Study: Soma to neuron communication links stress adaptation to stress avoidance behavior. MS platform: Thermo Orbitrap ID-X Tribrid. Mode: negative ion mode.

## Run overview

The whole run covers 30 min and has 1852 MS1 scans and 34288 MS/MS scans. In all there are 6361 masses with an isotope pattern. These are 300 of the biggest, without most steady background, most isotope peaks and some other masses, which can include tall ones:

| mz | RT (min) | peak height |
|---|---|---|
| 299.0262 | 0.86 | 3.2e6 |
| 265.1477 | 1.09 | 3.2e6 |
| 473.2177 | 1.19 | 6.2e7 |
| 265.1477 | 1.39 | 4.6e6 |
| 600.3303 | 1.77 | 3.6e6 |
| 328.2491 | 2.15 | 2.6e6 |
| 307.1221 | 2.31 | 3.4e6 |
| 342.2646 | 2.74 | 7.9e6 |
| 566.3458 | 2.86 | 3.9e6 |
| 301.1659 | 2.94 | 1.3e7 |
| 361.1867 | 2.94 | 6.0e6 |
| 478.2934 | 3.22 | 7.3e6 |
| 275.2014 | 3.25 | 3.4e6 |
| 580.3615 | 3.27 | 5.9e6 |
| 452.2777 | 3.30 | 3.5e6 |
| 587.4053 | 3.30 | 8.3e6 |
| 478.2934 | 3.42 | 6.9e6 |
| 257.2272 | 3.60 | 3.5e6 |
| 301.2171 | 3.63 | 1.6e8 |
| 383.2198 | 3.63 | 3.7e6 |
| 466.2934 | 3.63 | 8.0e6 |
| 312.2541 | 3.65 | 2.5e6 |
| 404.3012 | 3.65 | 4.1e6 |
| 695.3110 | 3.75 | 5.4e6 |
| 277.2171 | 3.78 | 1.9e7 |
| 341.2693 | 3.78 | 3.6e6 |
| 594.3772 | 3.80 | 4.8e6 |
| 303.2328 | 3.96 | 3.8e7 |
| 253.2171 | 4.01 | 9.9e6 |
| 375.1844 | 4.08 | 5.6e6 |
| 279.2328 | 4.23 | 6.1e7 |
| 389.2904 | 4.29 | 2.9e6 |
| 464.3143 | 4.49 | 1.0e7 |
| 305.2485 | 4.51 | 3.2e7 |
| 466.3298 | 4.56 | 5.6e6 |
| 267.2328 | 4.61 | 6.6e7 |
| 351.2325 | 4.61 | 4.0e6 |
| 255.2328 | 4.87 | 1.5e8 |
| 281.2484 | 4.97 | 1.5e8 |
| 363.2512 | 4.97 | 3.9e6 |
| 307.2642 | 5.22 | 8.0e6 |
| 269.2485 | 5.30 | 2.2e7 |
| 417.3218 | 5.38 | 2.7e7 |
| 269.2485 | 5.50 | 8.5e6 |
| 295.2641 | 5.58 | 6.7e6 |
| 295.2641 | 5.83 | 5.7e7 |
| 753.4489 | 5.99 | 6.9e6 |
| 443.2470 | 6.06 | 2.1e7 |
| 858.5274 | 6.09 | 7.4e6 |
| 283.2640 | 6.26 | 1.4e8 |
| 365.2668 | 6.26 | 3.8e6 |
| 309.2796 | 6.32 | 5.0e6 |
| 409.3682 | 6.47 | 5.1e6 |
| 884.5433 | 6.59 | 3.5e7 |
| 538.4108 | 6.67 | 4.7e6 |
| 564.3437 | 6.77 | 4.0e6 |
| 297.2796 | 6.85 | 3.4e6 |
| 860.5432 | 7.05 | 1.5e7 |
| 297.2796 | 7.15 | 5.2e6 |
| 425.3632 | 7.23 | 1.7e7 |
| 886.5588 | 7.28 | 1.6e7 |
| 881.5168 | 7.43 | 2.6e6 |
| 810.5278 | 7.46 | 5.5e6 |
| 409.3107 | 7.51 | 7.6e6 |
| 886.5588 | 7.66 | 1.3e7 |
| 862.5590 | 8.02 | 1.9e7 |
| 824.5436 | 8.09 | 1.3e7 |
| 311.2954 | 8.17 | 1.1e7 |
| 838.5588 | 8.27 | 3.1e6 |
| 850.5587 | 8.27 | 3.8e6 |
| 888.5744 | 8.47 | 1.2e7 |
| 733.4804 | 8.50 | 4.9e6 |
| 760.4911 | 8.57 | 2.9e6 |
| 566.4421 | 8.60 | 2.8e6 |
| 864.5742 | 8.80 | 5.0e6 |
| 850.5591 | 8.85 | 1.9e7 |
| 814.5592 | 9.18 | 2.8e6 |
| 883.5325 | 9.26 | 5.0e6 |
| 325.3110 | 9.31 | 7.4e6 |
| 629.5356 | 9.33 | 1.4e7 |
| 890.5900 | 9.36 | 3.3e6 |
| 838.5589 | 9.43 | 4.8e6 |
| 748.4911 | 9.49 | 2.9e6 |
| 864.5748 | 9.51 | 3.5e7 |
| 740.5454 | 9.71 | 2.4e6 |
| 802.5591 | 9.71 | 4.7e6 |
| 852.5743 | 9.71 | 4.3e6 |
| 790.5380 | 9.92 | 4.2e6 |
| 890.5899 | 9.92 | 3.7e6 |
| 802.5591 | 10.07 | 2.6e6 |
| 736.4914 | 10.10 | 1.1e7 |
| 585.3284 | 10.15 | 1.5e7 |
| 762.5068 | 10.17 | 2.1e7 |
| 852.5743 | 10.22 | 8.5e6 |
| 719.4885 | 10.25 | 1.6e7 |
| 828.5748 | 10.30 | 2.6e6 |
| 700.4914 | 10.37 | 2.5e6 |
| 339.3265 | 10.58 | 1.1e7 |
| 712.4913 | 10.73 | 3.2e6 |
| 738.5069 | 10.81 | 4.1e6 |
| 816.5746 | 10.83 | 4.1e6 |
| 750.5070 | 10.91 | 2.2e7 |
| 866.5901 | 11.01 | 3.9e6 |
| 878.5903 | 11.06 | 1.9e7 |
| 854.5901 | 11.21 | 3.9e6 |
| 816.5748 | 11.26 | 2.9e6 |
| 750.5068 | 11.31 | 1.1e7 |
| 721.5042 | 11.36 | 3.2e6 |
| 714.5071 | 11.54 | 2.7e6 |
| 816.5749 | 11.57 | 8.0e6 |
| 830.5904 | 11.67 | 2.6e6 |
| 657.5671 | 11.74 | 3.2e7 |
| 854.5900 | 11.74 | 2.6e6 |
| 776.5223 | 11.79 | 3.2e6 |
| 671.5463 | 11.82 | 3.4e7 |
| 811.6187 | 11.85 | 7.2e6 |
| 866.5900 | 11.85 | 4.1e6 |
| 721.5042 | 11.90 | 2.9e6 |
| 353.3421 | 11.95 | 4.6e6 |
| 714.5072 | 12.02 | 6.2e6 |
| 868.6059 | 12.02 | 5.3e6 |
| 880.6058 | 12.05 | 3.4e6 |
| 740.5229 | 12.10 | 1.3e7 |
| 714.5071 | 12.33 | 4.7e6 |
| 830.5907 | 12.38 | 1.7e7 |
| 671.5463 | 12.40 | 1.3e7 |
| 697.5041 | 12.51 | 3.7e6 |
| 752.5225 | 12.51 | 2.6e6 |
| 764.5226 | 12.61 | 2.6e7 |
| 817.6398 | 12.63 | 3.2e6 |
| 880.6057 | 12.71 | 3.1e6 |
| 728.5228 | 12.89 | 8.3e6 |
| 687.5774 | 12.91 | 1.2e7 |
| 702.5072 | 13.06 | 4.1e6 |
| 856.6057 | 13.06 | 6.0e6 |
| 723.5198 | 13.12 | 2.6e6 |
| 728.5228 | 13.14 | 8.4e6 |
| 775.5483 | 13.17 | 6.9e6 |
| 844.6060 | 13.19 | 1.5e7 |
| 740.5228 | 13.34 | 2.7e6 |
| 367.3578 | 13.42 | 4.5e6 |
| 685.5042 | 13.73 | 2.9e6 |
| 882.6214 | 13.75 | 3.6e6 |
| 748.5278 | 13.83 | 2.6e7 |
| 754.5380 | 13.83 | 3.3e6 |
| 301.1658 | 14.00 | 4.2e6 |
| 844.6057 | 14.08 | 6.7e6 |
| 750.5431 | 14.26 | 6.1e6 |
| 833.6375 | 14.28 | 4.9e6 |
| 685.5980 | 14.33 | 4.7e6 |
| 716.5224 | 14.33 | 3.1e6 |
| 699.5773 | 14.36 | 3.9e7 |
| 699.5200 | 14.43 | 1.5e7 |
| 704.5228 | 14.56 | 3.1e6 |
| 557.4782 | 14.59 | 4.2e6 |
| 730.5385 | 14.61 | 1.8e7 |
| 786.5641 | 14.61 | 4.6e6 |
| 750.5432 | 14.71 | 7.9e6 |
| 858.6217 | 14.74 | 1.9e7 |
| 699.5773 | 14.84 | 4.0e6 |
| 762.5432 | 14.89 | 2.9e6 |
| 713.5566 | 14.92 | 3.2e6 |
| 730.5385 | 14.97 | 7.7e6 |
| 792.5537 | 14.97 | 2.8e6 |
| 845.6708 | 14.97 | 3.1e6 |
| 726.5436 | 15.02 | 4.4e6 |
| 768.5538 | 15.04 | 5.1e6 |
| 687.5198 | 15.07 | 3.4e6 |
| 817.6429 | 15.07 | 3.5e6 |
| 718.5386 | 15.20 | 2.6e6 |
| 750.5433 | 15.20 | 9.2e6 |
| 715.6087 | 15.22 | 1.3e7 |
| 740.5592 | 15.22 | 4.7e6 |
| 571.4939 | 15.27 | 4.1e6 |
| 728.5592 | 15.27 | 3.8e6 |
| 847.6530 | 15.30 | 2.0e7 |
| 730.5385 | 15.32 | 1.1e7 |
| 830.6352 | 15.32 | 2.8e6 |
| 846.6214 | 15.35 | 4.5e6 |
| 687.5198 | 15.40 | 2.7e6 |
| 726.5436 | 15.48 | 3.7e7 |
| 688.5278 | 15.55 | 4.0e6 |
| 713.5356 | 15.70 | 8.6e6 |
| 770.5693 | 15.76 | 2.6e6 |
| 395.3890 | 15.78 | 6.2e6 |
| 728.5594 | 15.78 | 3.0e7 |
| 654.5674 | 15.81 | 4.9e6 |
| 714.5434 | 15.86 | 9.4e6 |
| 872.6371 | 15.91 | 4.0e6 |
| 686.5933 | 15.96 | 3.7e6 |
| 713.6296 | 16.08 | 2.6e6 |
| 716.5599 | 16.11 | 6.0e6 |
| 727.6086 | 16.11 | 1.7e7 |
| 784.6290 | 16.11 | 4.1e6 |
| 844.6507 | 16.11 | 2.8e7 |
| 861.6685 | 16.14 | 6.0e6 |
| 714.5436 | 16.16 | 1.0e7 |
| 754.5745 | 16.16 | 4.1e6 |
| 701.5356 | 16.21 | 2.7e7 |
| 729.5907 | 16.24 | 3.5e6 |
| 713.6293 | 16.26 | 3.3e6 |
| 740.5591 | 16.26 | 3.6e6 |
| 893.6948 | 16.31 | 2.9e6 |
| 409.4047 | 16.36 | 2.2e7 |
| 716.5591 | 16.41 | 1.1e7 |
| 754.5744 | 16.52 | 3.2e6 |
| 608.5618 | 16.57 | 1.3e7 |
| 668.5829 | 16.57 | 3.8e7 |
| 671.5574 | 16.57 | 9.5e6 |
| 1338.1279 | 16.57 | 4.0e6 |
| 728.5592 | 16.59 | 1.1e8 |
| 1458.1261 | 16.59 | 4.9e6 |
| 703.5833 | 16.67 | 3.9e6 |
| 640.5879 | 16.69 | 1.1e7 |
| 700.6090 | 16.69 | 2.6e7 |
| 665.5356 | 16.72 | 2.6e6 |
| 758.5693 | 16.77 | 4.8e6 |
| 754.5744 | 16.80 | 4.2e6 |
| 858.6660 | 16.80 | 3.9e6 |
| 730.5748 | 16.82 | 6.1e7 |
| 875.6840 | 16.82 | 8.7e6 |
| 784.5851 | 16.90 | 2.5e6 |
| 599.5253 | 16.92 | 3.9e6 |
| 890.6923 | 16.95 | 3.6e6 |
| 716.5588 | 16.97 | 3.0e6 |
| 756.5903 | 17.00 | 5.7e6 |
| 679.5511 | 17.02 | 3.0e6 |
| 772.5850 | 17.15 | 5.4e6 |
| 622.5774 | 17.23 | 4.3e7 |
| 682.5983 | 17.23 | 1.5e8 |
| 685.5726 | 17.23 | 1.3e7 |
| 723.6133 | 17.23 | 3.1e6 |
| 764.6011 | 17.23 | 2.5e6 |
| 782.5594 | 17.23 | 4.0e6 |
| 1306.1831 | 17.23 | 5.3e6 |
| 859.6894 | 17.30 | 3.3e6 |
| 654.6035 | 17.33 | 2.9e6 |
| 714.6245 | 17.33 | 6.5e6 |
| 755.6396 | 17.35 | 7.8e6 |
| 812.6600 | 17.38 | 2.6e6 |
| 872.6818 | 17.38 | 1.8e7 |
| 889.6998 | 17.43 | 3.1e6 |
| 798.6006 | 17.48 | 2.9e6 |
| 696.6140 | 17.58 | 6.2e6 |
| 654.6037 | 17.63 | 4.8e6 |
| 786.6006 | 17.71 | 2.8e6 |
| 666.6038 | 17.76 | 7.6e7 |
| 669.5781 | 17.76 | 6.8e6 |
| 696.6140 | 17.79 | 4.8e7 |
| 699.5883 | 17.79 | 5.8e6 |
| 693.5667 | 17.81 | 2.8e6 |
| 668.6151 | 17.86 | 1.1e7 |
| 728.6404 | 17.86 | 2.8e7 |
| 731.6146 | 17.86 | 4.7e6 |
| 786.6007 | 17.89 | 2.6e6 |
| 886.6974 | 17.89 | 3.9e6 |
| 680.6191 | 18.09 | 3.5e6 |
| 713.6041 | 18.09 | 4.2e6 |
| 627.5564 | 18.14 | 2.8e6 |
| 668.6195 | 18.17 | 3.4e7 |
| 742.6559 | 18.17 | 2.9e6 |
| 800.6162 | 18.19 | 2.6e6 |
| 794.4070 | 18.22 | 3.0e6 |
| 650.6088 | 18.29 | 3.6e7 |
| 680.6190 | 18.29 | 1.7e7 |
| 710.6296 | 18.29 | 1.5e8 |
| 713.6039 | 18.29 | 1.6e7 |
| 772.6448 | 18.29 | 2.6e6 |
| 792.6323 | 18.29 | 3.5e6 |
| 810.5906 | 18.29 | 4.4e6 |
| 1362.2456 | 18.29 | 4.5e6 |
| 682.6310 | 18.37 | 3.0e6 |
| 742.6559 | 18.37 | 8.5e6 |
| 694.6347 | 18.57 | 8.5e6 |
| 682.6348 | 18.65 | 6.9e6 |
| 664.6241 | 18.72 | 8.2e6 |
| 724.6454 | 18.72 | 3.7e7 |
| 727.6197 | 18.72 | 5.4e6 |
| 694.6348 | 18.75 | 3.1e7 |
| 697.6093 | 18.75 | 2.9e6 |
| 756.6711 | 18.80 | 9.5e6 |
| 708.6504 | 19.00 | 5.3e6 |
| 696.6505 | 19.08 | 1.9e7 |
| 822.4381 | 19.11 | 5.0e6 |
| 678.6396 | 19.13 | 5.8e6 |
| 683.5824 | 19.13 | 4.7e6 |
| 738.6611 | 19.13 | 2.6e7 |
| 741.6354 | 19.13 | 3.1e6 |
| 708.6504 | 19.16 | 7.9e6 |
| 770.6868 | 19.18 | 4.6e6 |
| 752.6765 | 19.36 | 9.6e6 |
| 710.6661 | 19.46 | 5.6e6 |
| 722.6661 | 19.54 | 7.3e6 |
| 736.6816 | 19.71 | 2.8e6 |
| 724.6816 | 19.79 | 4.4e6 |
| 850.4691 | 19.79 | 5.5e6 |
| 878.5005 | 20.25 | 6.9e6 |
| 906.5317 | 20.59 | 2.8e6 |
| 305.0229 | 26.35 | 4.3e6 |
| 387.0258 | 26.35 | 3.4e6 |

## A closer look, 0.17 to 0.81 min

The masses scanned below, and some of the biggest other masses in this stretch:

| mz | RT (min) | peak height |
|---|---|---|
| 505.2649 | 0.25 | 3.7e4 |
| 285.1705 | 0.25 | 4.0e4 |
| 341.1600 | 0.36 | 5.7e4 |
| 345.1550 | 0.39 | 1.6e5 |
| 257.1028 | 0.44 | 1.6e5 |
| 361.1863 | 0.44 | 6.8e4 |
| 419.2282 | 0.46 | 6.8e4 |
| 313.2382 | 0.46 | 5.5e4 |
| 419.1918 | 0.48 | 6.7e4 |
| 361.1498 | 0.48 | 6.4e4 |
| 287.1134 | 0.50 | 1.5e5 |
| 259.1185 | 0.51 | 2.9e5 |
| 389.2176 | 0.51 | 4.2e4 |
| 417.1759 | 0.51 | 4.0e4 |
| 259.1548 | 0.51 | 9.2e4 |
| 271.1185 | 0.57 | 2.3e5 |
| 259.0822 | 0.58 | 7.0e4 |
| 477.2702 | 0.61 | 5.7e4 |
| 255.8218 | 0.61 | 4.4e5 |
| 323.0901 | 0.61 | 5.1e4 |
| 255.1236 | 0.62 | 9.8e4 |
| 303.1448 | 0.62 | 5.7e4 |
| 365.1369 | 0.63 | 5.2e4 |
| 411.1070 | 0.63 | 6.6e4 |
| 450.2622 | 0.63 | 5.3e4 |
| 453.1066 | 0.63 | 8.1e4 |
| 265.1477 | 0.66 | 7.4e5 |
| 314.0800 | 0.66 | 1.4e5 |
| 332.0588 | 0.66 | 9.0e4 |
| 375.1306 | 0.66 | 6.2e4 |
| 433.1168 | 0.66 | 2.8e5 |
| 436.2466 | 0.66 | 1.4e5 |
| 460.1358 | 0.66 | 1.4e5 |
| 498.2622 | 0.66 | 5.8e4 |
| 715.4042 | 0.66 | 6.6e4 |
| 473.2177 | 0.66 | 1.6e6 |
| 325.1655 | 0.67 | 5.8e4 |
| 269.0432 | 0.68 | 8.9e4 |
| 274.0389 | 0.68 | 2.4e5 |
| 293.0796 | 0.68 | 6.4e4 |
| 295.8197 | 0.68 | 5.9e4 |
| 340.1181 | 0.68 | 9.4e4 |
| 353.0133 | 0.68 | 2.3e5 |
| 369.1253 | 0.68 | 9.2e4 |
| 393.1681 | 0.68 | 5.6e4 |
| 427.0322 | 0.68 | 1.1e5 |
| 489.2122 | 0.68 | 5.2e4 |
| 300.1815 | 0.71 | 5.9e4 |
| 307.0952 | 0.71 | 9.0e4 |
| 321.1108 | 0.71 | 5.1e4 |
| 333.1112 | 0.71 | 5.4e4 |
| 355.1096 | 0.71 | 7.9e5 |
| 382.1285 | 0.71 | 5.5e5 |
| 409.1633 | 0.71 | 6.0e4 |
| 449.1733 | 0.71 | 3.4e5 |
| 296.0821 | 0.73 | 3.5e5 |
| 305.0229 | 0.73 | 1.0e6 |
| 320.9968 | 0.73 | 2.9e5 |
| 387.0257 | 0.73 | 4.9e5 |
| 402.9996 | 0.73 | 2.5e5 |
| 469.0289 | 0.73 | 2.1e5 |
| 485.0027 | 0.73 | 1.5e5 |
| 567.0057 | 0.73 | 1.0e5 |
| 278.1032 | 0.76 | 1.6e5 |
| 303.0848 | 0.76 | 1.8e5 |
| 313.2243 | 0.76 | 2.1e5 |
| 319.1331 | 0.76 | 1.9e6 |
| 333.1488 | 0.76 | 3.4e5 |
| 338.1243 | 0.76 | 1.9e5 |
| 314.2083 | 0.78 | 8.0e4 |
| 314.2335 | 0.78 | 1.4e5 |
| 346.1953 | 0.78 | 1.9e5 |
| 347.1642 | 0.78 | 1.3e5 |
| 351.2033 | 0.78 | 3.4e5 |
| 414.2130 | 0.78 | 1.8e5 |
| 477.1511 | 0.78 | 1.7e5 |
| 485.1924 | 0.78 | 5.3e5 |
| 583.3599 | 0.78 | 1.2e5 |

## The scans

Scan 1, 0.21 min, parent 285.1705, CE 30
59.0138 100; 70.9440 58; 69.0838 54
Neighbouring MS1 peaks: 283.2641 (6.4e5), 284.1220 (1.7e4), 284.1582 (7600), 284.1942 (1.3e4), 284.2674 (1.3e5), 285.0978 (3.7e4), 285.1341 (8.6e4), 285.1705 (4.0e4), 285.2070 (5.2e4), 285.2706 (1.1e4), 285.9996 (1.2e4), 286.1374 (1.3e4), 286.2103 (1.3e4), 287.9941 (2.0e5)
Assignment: Tentative composition C15H25O5-. The spectrum may be mixed.

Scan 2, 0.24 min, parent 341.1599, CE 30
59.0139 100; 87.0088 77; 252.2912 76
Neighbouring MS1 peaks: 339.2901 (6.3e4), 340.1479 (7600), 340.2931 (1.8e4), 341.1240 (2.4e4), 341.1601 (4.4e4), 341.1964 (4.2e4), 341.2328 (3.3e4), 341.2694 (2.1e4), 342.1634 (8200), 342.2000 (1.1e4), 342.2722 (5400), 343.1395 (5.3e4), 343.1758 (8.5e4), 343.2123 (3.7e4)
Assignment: The ion is C17H25O7-. Estimated probability 0.90.
Peaks:
87.0088 = C3H3O3-
59.0139 = C2H3O2-

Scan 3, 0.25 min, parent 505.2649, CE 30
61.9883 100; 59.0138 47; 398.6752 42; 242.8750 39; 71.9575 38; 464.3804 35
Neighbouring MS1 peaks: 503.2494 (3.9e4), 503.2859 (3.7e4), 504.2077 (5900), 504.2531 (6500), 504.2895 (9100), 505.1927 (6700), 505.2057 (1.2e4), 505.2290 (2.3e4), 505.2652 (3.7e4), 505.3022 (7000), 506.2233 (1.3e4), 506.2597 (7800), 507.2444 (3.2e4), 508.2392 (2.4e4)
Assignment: Tentative composition C24H41O11-. This ion alone may not settle the call. Much of the strong signal is not assigned to this ion. The spectrum may be mixed.

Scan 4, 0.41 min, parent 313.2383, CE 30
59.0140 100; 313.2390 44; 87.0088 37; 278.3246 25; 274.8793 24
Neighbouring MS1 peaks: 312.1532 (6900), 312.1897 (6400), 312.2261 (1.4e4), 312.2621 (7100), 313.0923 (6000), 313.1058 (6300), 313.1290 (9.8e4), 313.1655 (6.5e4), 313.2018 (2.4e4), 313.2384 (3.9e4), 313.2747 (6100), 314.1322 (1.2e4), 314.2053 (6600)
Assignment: The ion is C18H33O4-. Estimated probability 0.90.
Peaks:
313.2390 = C18H33O4- precursor
87.0088 = C3H3O3-
59.0140 = C2H3O2-

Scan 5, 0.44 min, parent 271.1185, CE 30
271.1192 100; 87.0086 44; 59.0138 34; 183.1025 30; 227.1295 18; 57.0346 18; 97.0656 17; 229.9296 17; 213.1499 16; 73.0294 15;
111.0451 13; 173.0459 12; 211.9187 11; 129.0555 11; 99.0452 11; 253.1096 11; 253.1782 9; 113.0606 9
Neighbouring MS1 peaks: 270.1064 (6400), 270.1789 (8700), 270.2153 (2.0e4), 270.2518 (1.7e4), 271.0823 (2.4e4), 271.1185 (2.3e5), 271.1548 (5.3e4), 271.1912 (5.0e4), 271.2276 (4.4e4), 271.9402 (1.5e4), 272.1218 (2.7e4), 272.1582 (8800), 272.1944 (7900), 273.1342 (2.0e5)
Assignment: The ion is C13H19O6-. Estimated probability 0.97.
Peaks:
271.1192 = C13H19O6- precursor
227.1295 = C12H19O4-
183.1025 = C10H15O3-
173.0459 = C7H9O5-
129.0555 = C6H9O3-
113.0606 = C6H9O2-
111.0451 = C6H7O2-
99.0452 = C5H7O2-
97.0656 = C6H9O-
87.0086 = C3H3O3-
73.0294 = C3H5O2-
59.0138 = C2H3O2-
57.0346 = C3H5O-

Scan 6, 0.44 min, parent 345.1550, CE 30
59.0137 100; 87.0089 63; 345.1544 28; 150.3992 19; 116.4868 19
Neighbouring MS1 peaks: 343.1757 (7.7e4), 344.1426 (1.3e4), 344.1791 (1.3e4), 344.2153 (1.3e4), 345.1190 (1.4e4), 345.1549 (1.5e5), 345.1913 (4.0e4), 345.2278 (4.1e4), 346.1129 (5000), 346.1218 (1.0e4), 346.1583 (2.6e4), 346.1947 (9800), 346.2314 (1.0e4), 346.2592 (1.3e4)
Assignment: The ion is C16H25O8-. This scan alone may not settle the call. Estimated probability 0.95.
Peaks:
345.1544 = C16H25O8- precursor
87.0089 = C3H3O3-
59.0137 = C2H3O2-

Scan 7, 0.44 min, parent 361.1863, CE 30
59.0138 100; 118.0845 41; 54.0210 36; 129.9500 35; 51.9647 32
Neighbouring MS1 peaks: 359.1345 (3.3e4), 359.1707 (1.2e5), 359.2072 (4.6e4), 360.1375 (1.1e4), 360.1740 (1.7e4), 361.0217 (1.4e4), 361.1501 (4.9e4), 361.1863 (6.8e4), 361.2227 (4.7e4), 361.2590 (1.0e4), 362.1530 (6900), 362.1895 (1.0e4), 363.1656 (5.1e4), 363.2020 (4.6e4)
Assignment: Tentative composition C17H29O8-. The spectrum may be mixed.

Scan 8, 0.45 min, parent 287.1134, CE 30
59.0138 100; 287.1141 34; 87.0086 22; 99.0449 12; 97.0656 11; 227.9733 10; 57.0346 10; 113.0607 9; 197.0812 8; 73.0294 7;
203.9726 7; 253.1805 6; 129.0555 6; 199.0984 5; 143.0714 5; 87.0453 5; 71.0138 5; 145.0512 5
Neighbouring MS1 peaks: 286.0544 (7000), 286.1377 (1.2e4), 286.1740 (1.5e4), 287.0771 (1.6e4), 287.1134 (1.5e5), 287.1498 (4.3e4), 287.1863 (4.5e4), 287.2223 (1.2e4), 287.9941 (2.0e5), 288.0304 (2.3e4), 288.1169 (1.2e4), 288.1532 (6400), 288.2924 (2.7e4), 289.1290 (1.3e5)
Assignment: Tentative composition C13H19O7-. Estimated probability 0.88.
Peaks:
287.1141 = C13H19O7- precursor
199.0984 = C10H15O4-
197.0812 = C10H13O4-
145.0512 = C6H9O4-
143.0714 = C7H11O3-
129.0555 = C6H9O3-
113.0607 = C6H9O2-
99.0449 = C5H7O2-
97.0656 = C6H9O-
87.0453 = C4H7O2-
87.0086 = C3H3O3-
73.0294 = C3H5O2-
71.0138 = C3H3O2-
59.0138 = C2H3O2-
57.0346 = C3H5O-

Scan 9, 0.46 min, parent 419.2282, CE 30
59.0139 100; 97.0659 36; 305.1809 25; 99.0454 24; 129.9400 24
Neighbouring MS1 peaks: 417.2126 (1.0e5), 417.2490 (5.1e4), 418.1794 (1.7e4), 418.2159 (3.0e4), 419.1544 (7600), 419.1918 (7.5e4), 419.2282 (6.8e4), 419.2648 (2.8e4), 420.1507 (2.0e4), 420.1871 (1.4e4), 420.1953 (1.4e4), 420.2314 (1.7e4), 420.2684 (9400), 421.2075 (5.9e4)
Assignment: Tentative composition C20H35O9-. Estimated probability 0.64. The spectrum may be mixed.
Peaks:
99.0454 = C5H7O2-
97.0659 = C6H9O-
59.0139 = C2H3O2-

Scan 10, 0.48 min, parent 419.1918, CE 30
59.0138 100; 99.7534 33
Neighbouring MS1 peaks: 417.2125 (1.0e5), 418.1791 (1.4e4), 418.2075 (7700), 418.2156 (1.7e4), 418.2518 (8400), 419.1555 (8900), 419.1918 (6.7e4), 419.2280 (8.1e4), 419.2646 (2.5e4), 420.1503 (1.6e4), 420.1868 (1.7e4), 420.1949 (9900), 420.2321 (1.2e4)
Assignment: The ion is C19H31O10-. This ion alone may not settle the call. Estimated probability 0.96. The spectrum may be mixed.
Peaks:
59.0138 = C2H3O2-

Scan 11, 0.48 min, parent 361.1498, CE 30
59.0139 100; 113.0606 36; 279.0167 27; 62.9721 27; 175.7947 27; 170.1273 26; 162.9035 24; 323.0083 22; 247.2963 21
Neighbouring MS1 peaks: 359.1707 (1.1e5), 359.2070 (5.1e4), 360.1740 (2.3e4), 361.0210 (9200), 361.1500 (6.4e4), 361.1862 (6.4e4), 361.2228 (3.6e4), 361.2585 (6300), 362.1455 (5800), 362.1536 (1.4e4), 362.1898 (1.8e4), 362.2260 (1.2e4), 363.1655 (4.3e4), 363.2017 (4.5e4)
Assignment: Tentative composition C16H25O9-. Much of the strong signal is not assigned to this ion. The spectrum may be mixed.

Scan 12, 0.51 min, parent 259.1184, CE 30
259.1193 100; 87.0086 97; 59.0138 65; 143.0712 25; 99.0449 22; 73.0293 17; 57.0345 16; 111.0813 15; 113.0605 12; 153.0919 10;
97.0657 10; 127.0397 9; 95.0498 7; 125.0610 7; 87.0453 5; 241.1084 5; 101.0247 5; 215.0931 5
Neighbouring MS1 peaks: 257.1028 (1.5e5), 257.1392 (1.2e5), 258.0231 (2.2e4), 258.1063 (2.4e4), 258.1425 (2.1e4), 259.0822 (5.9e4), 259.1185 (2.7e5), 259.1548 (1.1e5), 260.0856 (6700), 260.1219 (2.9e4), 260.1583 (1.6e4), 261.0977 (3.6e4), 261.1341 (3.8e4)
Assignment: The ion is C12H19O6-. Estimated probability 1.00.
Peaks:
259.1193 = C12H19O6- precursor
241.1084 = C12H17O5-
215.0931 = C10H15O5-
153.0919 = C9H13O2-
143.0712 = C7H11O3-
127.0397 = C6H7O3-
125.0610 = C7H9O2-
113.0605 = C6H9O2-
111.0813 = C7H11O-
101.0247 = C4H5O3-
99.0449 = C5H7O2-
97.0657 = C6H9O-
95.0498 = C6H7O-
87.0453 = C4H7O2-
87.0086 = C3H3O3-
73.0293 = C3H5O2-
59.0138 = C2H3O2-
57.0345 = C3H5O-

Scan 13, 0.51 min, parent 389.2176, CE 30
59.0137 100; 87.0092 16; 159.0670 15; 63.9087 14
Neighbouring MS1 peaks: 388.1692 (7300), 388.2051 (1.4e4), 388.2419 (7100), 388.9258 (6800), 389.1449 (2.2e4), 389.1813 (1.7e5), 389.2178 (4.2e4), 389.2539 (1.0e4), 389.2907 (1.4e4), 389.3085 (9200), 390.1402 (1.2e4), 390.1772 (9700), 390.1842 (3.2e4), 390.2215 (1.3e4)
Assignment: The ion is C19H33O8-. Estimated probability 0.97.
Peaks:
159.0670 = C7H11O4-
87.0092 = C3H3O3-
59.0137 = C2H3O2-

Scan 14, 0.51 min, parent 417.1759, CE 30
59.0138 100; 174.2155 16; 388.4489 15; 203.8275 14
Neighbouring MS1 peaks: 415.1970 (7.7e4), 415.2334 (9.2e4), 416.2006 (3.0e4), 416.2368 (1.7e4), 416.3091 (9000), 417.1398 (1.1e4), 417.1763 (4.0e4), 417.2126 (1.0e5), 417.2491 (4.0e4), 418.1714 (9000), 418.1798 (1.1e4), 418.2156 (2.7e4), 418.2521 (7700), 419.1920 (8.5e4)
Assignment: Tentative composition C19H29O10-. Estimated probability 0.85. The spectrum may be mixed.
Peaks:
59.0138 = C2H3O2-

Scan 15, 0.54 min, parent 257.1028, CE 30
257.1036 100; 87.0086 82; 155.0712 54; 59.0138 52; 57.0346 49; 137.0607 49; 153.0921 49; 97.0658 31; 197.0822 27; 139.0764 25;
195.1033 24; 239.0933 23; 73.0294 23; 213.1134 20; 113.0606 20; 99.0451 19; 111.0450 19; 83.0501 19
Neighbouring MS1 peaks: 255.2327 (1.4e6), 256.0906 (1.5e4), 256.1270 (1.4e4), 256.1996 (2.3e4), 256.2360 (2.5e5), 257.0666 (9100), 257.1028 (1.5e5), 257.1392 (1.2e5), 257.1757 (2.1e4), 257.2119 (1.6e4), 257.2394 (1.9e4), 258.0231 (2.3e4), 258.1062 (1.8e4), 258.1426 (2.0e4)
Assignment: The ion is C12H17O6-. Estimated probability 0.99.
Peaks:
257.1036 = C12H17O6- precursor
239.0933 = C12H15O5-
213.1134 = C11H17O4-
197.0822 = C10H13O4-
195.1033 = C11H15O3-
155.0712 = C8H11O3-
153.0921 = C9H13O2-
139.0764 = C8H11O2-
137.0607 = C8H9O2-
113.0606 = C6H9O2-
111.0450 = C6H7O2-
99.0451 = C5H7O2-
97.0658 = C6H9O-
87.0086 = C3H3O3-
83.0501 = C5H7O-
73.0294 = C3H5O2-
59.0138 = C2H3O2-
57.0346 = C3H5O-

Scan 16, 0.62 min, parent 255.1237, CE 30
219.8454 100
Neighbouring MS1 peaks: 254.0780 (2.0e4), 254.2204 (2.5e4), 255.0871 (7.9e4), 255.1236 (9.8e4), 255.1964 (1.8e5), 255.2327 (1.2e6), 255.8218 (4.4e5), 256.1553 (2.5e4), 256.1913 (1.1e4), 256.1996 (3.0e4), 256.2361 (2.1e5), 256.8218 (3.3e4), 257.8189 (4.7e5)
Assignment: Tentative composition C13H19O5-. This scan alone may not settle the call. The spectrum may be mixed.

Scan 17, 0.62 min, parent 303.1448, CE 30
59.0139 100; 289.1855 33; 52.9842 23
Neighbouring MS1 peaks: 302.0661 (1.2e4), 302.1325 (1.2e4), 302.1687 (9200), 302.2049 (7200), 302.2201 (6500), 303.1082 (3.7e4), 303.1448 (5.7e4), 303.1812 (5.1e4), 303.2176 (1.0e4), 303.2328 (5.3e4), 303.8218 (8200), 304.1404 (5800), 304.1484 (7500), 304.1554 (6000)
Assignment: Tentative composition C14H23O7-. Estimated probability 0.62. The spectrum may be mixed.
Peaks:
59.0139 = C2H3O2-

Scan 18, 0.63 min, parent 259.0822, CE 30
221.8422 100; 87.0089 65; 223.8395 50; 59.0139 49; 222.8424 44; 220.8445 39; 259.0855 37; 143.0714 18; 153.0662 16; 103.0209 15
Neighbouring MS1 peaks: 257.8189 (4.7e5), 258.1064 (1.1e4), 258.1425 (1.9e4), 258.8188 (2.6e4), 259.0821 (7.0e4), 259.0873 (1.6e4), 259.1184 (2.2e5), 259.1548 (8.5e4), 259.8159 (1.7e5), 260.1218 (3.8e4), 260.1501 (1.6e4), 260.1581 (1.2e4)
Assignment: The ion is C11H15O7-. This scan alone may not settle the call. Much of the strong signal is not assigned to this ion. The spectrum may be mixed.

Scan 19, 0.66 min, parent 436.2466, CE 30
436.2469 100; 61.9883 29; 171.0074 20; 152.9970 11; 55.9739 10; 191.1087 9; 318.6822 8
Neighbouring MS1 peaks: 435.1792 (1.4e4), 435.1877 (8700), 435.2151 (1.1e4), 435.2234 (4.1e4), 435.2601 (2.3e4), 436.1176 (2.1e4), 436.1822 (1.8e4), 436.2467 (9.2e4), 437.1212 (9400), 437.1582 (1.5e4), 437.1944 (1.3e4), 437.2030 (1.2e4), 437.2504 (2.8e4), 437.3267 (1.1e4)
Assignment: Tentative composition C20H39NO7P-. This scan alone may not settle the call.

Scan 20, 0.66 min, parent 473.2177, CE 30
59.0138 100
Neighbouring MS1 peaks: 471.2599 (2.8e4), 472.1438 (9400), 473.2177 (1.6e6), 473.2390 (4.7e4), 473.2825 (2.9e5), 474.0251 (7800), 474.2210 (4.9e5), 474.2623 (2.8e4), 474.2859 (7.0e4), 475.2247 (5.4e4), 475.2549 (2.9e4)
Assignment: Tentative composition C26H33O8-. This scan alone may not settle the call. Estimated probability 0.71.
Peaks:
59.0138 = C2H3O2-

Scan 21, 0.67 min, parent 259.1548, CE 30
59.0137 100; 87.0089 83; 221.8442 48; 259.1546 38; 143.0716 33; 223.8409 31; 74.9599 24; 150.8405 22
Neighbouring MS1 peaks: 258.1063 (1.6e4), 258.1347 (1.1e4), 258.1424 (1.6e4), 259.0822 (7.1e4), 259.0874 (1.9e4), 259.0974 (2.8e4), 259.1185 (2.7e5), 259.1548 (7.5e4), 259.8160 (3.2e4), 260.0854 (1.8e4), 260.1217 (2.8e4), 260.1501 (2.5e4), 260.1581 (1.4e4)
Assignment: The ion is C13H23O5-. Estimated probability 1.00.
Peaks:
259.1546 = C13H23O5- precursor
143.0716 = C7H11O3-
87.0089 = C3H3O3-
59.0137 = C2H3O2-

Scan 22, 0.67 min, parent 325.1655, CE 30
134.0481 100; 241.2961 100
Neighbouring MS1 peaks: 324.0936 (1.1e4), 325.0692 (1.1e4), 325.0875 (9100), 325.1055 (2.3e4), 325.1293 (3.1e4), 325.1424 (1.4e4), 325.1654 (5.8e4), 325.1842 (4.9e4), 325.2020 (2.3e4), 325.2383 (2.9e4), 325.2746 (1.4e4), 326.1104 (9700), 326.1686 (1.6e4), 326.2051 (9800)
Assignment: Tentative composition C17H25O6-. This scan alone may not settle the call. The spectrum may be mixed.

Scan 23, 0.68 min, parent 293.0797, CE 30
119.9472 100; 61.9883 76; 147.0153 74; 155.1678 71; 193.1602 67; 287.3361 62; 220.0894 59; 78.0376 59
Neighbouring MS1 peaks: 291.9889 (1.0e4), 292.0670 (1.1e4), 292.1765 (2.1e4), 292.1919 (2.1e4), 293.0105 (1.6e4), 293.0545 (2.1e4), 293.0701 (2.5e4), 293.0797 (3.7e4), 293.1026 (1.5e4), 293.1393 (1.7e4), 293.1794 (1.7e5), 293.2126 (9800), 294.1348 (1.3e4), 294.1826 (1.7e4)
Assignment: Tentative composition C12H18ClO6-. This ion alone may not settle the call. The spectrum may be mixed.

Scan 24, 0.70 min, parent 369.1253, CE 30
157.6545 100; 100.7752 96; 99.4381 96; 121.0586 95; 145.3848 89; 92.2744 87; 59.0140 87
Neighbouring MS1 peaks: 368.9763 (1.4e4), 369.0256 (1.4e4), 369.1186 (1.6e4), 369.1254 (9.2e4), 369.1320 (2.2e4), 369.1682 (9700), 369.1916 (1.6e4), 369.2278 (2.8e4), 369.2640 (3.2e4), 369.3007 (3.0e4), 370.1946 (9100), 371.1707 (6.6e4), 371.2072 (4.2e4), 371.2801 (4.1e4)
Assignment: Tentative composition C14H26ClN2O5S-. This ion alone may not settle the call. Much of the strong signal is not assigned to this ion. The spectrum may be mixed.

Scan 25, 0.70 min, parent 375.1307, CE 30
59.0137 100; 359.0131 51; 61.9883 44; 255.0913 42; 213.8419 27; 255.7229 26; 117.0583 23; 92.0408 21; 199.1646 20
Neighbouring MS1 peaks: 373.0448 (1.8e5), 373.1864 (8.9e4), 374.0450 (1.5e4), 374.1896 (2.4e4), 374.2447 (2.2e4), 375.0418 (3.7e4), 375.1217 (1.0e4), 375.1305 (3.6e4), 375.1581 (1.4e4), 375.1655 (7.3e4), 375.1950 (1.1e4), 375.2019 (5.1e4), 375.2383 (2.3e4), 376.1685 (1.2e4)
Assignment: Tentative composition C17H19N4O6-. The spectrum may be mixed.

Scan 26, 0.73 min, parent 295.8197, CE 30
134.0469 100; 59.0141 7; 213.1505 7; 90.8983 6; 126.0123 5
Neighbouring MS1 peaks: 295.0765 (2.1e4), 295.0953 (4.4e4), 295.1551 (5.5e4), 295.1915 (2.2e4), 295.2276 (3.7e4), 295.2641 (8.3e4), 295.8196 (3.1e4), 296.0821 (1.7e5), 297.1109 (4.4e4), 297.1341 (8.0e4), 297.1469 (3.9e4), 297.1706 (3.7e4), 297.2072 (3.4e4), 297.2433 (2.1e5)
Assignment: Not annotated. The spectrum may be mixed.

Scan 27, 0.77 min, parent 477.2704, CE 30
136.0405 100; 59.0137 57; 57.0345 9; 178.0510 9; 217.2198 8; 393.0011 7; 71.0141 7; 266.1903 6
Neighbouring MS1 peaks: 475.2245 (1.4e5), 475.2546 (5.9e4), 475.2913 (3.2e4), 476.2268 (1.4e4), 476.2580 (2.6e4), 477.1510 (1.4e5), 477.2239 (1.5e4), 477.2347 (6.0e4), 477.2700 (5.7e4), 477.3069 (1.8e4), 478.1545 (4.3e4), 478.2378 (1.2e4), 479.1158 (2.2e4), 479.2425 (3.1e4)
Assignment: Unassigned. The spectrum may be mixed.

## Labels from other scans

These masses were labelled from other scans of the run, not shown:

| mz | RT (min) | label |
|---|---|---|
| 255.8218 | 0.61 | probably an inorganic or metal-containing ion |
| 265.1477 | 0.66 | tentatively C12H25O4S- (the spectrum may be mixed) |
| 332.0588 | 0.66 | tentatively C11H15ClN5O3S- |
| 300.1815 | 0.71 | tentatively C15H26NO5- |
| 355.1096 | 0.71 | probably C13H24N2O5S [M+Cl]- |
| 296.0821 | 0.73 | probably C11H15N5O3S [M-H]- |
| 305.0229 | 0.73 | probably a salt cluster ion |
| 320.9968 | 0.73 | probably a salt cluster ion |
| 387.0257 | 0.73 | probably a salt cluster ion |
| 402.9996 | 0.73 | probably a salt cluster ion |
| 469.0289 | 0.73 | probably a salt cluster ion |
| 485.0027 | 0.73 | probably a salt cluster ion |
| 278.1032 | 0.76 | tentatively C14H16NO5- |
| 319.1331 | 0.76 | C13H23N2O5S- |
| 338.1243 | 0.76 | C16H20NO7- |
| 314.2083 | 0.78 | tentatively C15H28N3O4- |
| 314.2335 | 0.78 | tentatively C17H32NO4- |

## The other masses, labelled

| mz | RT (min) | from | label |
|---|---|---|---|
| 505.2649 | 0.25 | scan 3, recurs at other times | tentatively C24H41O11- (the spectrum may be mixed) (perhaps background, or a peak's tail) |
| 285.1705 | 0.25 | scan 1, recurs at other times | tentatively C15H25O5- (the spectrum may be mixed) (perhaps background, or a peak's tail) |
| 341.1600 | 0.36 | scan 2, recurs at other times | C17H25O7- (perhaps background, or a peak's tail) |
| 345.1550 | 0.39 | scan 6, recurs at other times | probably C16H25O8- (perhaps background, or a peak's tail) |
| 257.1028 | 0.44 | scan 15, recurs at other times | C12H17O6- (perhaps background, or a peak's tail) |
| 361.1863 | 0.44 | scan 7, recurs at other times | tentatively C17H29O8- (the spectrum may be mixed) (perhaps background, or a peak's tail) |
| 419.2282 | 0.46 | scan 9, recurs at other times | tentatively C20H35O9- (the spectrum may be mixed) (perhaps background, or a peak's tail) |
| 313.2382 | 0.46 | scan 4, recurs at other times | C18H33O4- (perhaps background, or a peak's tail) |
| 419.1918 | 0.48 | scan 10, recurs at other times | probably C19H31O10- (the spectrum may be mixed) (perhaps background, or a peak's tail) |
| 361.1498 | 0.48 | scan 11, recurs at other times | tentatively C16H25O9- (the spectrum may be mixed) (perhaps background, or a peak's tail) |
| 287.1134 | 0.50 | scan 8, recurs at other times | tentatively C13H19O7- (perhaps background, or a peak's tail) |
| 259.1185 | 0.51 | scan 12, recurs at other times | C12H19O6- (perhaps background, or a peak's tail) |
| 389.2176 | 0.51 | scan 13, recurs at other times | C19H33O8- (perhaps background, or a peak's tail) |
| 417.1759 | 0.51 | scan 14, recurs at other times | tentatively C19H29O10- (the spectrum may be mixed) (perhaps background, or a peak's tail) |
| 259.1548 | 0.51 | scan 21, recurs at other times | C13H23O5- (perhaps background, or a peak's tail) |
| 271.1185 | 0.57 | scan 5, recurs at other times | C13H19O6- (perhaps background, or a peak's tail) |
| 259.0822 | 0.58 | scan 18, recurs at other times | probably C11H15O7- (the spectrum may be mixed) (perhaps background, or a peak's tail) |
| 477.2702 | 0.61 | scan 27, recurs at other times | unknown (perhaps background, or a peak's tail) |
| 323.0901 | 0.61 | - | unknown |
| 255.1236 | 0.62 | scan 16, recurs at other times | tentatively C13H19O5- (the spectrum may be mixed) (perhaps background, or a peak's tail) |
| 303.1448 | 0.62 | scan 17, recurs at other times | tentatively C14H23O7- (the spectrum may be mixed) (perhaps background, or a peak's tail) |
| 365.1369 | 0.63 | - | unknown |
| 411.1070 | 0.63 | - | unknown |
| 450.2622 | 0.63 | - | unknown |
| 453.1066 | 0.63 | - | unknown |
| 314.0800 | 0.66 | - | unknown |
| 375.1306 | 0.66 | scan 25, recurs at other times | tentatively C17H19N4O6- (the spectrum may be mixed) (perhaps background, or a peak's tail) |
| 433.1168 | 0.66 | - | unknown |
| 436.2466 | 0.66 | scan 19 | tentatively C20H39NO7P- |
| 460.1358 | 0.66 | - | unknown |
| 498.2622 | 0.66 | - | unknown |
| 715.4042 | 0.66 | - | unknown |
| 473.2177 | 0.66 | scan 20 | tentatively C26H33O8- |
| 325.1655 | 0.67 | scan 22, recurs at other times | tentatively C17H25O6- (the spectrum may be mixed) (perhaps background, or a peak's tail) |
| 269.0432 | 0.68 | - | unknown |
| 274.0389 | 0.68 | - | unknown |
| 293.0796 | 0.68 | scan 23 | tentatively C12H18ClO6- (the spectrum may be mixed) |
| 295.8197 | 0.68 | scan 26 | unknown |
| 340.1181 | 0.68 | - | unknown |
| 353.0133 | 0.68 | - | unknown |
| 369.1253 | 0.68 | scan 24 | tentatively C14H26ClN2O5S- (the spectrum may be mixed) |
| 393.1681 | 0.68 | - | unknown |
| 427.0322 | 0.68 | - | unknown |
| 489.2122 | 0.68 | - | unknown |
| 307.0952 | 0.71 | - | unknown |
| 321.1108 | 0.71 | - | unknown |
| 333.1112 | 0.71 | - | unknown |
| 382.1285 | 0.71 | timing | probably [M+NO3]- of the molecule that gives 355.1096 (C13H24N2O5S) |
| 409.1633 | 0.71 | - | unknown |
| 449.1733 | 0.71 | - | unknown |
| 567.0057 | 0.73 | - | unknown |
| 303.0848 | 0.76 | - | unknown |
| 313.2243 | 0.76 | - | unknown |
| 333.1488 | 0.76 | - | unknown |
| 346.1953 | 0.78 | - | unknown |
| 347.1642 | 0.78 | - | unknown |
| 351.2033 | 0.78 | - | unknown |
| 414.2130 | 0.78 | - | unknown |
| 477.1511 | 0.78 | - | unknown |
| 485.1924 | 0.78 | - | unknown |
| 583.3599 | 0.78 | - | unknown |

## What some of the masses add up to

- At 0.71 min, 2 masses probably come from one molecule, C13H24N2O5S: 355.1096 [M+Cl]- and 382.1285 [M+NO3]-.